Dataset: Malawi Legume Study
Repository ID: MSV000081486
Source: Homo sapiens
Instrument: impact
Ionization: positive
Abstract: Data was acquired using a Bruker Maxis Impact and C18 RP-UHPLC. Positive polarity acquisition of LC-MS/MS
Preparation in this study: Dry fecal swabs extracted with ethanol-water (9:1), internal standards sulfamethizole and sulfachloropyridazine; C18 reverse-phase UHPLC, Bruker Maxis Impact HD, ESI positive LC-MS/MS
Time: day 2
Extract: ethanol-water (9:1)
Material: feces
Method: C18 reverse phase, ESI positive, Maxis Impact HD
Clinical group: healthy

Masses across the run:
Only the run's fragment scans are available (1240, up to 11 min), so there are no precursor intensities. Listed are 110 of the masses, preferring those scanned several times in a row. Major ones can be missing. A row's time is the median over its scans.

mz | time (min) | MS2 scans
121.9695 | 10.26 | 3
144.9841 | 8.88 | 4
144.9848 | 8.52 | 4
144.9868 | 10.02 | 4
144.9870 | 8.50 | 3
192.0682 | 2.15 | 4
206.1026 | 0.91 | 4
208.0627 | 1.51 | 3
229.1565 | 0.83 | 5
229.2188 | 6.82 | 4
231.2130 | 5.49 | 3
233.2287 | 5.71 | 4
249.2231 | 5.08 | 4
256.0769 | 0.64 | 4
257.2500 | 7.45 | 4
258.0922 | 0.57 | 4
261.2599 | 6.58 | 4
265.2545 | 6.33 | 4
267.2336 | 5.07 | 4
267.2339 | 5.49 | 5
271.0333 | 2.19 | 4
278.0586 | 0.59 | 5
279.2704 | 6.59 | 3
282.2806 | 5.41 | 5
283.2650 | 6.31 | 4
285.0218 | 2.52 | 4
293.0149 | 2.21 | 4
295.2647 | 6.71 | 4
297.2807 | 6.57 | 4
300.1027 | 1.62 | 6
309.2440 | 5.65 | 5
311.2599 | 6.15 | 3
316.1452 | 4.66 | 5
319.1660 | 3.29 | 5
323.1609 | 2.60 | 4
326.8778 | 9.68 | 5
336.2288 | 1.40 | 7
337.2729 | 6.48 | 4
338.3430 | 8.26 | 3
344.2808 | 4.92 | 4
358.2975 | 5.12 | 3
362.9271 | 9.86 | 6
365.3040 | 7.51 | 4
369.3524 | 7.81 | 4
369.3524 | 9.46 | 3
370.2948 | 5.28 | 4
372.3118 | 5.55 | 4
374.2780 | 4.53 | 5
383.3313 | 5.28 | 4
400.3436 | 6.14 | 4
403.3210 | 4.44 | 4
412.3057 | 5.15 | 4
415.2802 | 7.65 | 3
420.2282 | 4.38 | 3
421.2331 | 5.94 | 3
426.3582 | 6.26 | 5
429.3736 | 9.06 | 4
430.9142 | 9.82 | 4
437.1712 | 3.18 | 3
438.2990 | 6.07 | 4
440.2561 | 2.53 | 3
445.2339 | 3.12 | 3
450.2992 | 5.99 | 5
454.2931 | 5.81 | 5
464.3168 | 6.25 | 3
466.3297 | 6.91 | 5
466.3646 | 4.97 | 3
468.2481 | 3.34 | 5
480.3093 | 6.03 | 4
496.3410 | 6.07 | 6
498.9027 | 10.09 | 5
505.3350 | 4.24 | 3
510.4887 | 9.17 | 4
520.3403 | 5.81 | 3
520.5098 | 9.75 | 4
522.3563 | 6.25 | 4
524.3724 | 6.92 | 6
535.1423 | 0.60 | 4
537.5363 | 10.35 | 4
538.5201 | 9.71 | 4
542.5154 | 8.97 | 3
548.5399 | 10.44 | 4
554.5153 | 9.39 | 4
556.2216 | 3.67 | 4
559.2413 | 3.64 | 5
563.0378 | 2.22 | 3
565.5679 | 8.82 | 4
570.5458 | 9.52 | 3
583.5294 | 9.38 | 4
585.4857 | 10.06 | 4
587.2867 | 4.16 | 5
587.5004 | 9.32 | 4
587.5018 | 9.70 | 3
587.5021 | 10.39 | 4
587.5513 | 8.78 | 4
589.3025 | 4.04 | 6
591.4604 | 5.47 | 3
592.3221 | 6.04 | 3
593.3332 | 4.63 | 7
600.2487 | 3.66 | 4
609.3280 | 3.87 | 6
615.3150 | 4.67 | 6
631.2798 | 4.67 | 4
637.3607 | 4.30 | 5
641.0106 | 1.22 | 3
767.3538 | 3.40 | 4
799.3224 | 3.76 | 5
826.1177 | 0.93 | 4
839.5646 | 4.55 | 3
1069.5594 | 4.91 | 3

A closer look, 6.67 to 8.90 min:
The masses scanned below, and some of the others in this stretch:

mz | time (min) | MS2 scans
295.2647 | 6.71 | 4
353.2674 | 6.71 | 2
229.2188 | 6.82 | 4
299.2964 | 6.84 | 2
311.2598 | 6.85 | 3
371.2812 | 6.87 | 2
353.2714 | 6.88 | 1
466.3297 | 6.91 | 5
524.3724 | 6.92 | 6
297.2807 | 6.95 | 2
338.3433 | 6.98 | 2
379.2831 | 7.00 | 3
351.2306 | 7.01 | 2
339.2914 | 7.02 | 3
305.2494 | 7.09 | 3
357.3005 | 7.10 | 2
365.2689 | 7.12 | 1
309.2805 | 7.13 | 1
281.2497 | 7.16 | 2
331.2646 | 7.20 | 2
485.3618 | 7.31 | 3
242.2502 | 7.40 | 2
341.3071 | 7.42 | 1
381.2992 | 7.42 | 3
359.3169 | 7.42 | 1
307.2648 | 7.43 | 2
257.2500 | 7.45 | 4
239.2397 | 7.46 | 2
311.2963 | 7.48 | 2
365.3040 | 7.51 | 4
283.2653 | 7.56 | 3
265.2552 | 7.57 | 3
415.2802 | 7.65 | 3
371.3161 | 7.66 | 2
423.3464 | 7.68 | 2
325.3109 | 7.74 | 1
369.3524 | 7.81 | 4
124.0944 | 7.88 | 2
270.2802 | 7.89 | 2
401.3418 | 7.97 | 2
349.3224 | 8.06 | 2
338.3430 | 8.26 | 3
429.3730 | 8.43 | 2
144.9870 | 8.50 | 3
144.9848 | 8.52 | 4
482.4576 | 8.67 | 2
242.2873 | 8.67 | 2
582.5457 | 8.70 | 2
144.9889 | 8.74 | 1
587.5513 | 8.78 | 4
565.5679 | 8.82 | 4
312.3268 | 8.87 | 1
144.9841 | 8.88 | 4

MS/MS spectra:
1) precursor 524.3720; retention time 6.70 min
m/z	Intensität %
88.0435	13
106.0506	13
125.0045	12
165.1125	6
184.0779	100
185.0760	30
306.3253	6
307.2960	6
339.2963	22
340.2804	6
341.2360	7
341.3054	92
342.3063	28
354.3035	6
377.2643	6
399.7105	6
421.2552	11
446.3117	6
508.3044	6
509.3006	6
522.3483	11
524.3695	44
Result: Ion formula C26H55NO7P+; adduct and structure open.

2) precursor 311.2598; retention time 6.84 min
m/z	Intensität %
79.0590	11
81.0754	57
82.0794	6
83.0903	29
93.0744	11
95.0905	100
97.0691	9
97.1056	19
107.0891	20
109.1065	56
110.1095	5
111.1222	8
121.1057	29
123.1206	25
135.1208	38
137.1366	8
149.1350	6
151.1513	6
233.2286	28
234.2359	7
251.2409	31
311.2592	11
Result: Tentative composition C19H35O3+. Some main peaks are unassigned, so the spectrum may be mixed.

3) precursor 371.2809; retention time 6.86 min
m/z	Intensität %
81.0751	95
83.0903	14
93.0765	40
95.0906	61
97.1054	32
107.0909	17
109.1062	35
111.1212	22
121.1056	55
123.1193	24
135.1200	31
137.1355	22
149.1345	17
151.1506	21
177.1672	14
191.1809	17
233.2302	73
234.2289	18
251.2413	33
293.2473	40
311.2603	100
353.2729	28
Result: Tentative composition C21H39O5+. This scan alone may not settle the call. Some main peaks are unassigned, so the spectrum may be mixed.

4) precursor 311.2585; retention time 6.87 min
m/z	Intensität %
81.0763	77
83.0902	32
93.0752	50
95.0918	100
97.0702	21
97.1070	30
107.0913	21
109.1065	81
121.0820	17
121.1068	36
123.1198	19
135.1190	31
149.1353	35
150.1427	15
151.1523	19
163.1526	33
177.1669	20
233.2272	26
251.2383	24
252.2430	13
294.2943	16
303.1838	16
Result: Tentative composition C19H35O3+. Some main peaks are unassigned, so the spectrum may be mixed.

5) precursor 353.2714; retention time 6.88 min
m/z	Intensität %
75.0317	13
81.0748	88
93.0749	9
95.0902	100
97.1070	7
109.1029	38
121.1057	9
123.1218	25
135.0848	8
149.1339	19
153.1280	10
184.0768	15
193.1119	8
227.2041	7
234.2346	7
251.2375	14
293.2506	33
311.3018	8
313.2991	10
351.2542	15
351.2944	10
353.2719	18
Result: Tentative composition C21H37O4+. This scan alone may not settle the call. Some main peaks are unassigned, so the spectrum may be mixed.

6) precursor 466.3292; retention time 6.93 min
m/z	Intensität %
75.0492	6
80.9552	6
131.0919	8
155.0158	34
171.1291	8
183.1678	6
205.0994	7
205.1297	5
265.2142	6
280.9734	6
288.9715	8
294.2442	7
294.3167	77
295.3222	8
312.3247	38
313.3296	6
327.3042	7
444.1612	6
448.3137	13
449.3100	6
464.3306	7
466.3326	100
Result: Tentatively the lipid LPE O-18:1 (C23H48NO6P, [M+H]+).
Peaks:
- 466.3326: C23H49NO6P+ (precursor)
- 312.3247: C20H42NO+
- 294.3167: C20H40N+
- 205.0994: C9H18O3P+

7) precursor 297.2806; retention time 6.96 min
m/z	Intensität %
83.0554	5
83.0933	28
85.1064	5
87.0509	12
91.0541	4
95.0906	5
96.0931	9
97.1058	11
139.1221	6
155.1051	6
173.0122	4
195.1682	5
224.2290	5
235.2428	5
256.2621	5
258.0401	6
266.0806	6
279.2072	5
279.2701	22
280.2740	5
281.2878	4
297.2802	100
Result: Tentative composition C19H37O2+.

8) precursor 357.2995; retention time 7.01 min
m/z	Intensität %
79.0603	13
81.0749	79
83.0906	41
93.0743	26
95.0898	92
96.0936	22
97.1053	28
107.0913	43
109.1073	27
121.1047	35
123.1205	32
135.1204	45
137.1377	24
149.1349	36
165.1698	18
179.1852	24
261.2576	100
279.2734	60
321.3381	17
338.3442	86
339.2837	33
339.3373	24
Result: Ion formula C21H41O4+; adduct and structure open. Some main peaks are unassigned, so the spectrum may be mixed.

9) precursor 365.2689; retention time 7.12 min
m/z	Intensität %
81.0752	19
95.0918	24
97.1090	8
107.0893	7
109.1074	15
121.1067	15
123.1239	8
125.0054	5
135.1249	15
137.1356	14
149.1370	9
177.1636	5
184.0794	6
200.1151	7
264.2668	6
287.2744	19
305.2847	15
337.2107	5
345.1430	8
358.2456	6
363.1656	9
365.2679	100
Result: Tentative composition C22H37O4+. This scan alone may not settle the call.

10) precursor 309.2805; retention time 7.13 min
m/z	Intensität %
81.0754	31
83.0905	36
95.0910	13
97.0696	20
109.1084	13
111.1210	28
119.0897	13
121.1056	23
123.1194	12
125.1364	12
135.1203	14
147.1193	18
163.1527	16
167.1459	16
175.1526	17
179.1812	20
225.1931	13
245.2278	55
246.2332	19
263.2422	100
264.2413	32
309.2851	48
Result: Ion formula C20H37O2+; adduct and structure open. Some main peaks are unassigned, so the spectrum may be mixed.

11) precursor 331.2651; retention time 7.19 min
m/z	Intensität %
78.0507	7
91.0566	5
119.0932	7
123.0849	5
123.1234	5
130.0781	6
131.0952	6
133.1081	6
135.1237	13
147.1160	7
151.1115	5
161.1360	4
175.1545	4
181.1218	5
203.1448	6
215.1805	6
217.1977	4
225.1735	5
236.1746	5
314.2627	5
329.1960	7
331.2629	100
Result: Ion formula C22H35O2+; adduct and structure open. This scan alone may not settle the call.

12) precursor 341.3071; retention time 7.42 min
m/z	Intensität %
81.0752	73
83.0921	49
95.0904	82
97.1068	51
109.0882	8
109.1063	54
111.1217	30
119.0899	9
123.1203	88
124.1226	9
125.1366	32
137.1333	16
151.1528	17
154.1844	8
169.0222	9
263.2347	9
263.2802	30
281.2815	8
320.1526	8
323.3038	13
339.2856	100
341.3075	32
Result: Tentative composition C21H41O3+. Some main peaks are unassigned, so the spectrum may be mixed.

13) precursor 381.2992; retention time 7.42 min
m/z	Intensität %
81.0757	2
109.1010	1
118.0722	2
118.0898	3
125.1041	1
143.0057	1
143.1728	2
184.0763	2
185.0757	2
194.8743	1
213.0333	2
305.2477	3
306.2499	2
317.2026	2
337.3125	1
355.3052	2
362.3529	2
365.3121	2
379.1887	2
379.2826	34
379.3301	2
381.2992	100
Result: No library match. Ranked ion formulas (unconfirmed): C23H41O4+, score 0.22.

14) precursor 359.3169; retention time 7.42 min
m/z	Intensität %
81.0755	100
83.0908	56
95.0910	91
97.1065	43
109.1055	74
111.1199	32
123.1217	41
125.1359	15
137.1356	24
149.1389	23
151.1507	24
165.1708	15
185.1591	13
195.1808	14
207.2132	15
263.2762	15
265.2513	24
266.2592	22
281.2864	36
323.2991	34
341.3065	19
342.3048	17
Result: Tentative composition C21H43O4+. Some main peaks are unassigned, so the spectrum may be mixed.

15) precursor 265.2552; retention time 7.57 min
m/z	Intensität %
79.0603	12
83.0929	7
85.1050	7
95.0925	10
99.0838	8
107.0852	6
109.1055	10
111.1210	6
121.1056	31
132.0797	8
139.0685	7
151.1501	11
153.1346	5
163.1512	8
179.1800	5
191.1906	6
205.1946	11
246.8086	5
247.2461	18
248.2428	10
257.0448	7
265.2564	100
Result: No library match. No confident formula. Mass differences fit H2O to 247.2461.

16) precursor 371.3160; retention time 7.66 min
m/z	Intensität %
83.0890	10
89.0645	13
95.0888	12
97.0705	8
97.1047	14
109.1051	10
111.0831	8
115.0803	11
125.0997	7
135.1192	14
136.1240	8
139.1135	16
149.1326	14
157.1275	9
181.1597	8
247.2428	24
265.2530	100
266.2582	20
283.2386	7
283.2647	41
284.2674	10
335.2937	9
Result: Tentative composition C22H43O4+. This scan alone may not settle the call.
Peaks:
- 335.2937: C22H39O2+ (loss of 2 H2O)
- 283.2647: C18H35O2+ (loss of C4H8O2)
- 265.2530: C18H33O+
- 181.1597: C12H21O+
- 149.1326: C11H17+

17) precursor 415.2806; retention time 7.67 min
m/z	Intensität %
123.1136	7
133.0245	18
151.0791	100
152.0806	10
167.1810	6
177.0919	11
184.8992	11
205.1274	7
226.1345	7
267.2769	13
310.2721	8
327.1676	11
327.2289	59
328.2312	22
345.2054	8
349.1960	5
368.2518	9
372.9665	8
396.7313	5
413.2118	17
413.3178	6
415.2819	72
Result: Tentative composition C24H40NaO4+. This scan alone may not settle the call. Some main peaks are unassigned, so the spectrum may be mixed.

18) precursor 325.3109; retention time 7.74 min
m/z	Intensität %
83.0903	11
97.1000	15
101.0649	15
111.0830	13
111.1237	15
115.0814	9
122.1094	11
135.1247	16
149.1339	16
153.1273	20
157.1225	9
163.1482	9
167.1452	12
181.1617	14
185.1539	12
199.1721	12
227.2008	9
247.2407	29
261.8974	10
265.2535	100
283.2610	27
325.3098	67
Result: C21H41O2+; most likely C21H40O2 as [M+H]+. No structure assigned. Likely class: Fatty Acyls.
Peaks:
- 325.3098: C21H41O2+ (precursor)
- 265.2535: C18H33O+ (loss of C3H8O)
- 247.2407: C18H31+
- 227.2008: C14H27O2+ (loss of C7H14)
- 185.1539: C11H21O2+
- 163.1482: C12H19+
- 157.1225: C9H17O2+
- 153.1273: C10H17O+
- 149.1339: C11H17+
- 97.1000: C7H13+

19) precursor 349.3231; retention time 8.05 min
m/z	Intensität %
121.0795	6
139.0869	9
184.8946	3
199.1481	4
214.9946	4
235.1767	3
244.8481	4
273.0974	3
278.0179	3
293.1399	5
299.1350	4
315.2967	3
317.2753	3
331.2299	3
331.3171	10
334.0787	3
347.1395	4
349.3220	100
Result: Tentative composition C22H41N2O+. This scan alone may not settle the call.

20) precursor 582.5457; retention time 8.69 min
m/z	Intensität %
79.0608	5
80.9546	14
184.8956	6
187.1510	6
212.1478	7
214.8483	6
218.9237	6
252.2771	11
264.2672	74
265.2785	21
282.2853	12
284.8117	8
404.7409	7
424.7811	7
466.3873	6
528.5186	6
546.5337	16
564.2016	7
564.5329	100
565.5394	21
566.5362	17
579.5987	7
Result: C36H72NO4+; most likely C36H71NO4 as [M+H]+. No structure assigned.
Peaks:
- 564.5329: C36H70NO3+ (loss of H2O)
- 264.2672: C18H34N+

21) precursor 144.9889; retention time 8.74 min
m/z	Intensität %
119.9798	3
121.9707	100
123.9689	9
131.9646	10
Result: Reads as inorganic or metal-containing ion.

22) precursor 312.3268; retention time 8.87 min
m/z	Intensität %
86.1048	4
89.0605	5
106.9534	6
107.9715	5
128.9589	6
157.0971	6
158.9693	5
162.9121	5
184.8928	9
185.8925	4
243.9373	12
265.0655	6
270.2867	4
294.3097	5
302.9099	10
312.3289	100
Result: Tentative composition C20H42NO+. This scan alone may not settle the call.

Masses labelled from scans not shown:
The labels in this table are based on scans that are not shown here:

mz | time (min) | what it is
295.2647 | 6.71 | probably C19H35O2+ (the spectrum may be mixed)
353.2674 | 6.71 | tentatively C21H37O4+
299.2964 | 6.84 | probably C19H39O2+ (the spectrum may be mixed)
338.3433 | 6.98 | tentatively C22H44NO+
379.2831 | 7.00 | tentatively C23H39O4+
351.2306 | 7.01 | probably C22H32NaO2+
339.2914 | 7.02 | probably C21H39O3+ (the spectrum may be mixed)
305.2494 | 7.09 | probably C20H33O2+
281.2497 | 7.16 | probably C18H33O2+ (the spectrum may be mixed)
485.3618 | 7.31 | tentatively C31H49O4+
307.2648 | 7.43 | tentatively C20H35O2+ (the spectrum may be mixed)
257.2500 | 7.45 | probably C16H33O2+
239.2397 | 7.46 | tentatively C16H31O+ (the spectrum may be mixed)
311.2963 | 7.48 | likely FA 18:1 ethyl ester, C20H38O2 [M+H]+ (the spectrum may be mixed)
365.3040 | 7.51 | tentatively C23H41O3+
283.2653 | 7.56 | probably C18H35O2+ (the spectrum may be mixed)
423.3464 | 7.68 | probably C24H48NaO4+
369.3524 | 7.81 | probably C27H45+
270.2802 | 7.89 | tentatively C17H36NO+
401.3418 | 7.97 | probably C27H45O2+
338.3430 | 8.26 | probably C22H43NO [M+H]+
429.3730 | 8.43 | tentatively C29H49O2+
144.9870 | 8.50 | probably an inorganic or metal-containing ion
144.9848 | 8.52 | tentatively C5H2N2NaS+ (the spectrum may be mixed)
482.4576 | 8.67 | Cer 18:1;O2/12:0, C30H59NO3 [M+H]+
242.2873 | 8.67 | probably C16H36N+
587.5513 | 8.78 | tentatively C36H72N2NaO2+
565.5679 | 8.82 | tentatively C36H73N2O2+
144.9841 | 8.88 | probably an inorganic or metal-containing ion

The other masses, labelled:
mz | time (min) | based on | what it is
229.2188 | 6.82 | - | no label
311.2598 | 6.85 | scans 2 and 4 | tentatively C19H35O3+ (the spectrum may be mixed)
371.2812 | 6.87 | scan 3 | tentatively C21H39O5+ (the spectrum may be mixed)
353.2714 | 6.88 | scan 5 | tentatively C21H37O4+ (the spectrum may be mixed)
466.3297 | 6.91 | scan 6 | tentatively LPE O-18:1, C23H48NO6P [M+H]+
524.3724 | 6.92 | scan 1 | probably C26H55NO7P+
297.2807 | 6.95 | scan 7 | tentatively C19H37O2+
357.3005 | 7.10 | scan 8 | probably C21H41O4+ (the spectrum may be mixed)
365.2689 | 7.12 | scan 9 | tentatively C22H37O4+
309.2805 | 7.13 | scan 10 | probably C20H37O2+ (the spectrum may be mixed)
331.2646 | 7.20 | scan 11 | probably C22H35O2+
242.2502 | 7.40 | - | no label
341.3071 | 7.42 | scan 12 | tentatively C21H41O3+ (the spectrum may be mixed)
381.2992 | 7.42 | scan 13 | no label
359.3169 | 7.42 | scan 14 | tentatively C21H43O4+ (the spectrum may be mixed)
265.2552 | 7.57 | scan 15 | no label
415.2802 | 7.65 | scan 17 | tentatively C24H40NaO4+ (the spectrum may be mixed)
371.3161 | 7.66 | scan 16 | tentatively C22H43O4+
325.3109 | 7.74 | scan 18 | probably C21H40O2 [M+H]+
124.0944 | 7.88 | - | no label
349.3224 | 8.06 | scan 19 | tentatively C22H41N2O+
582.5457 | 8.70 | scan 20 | probably C36H71NO4 [M+H]+
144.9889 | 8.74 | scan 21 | probably an inorganic or metal-containing ion
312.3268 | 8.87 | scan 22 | tentatively C20H42NO+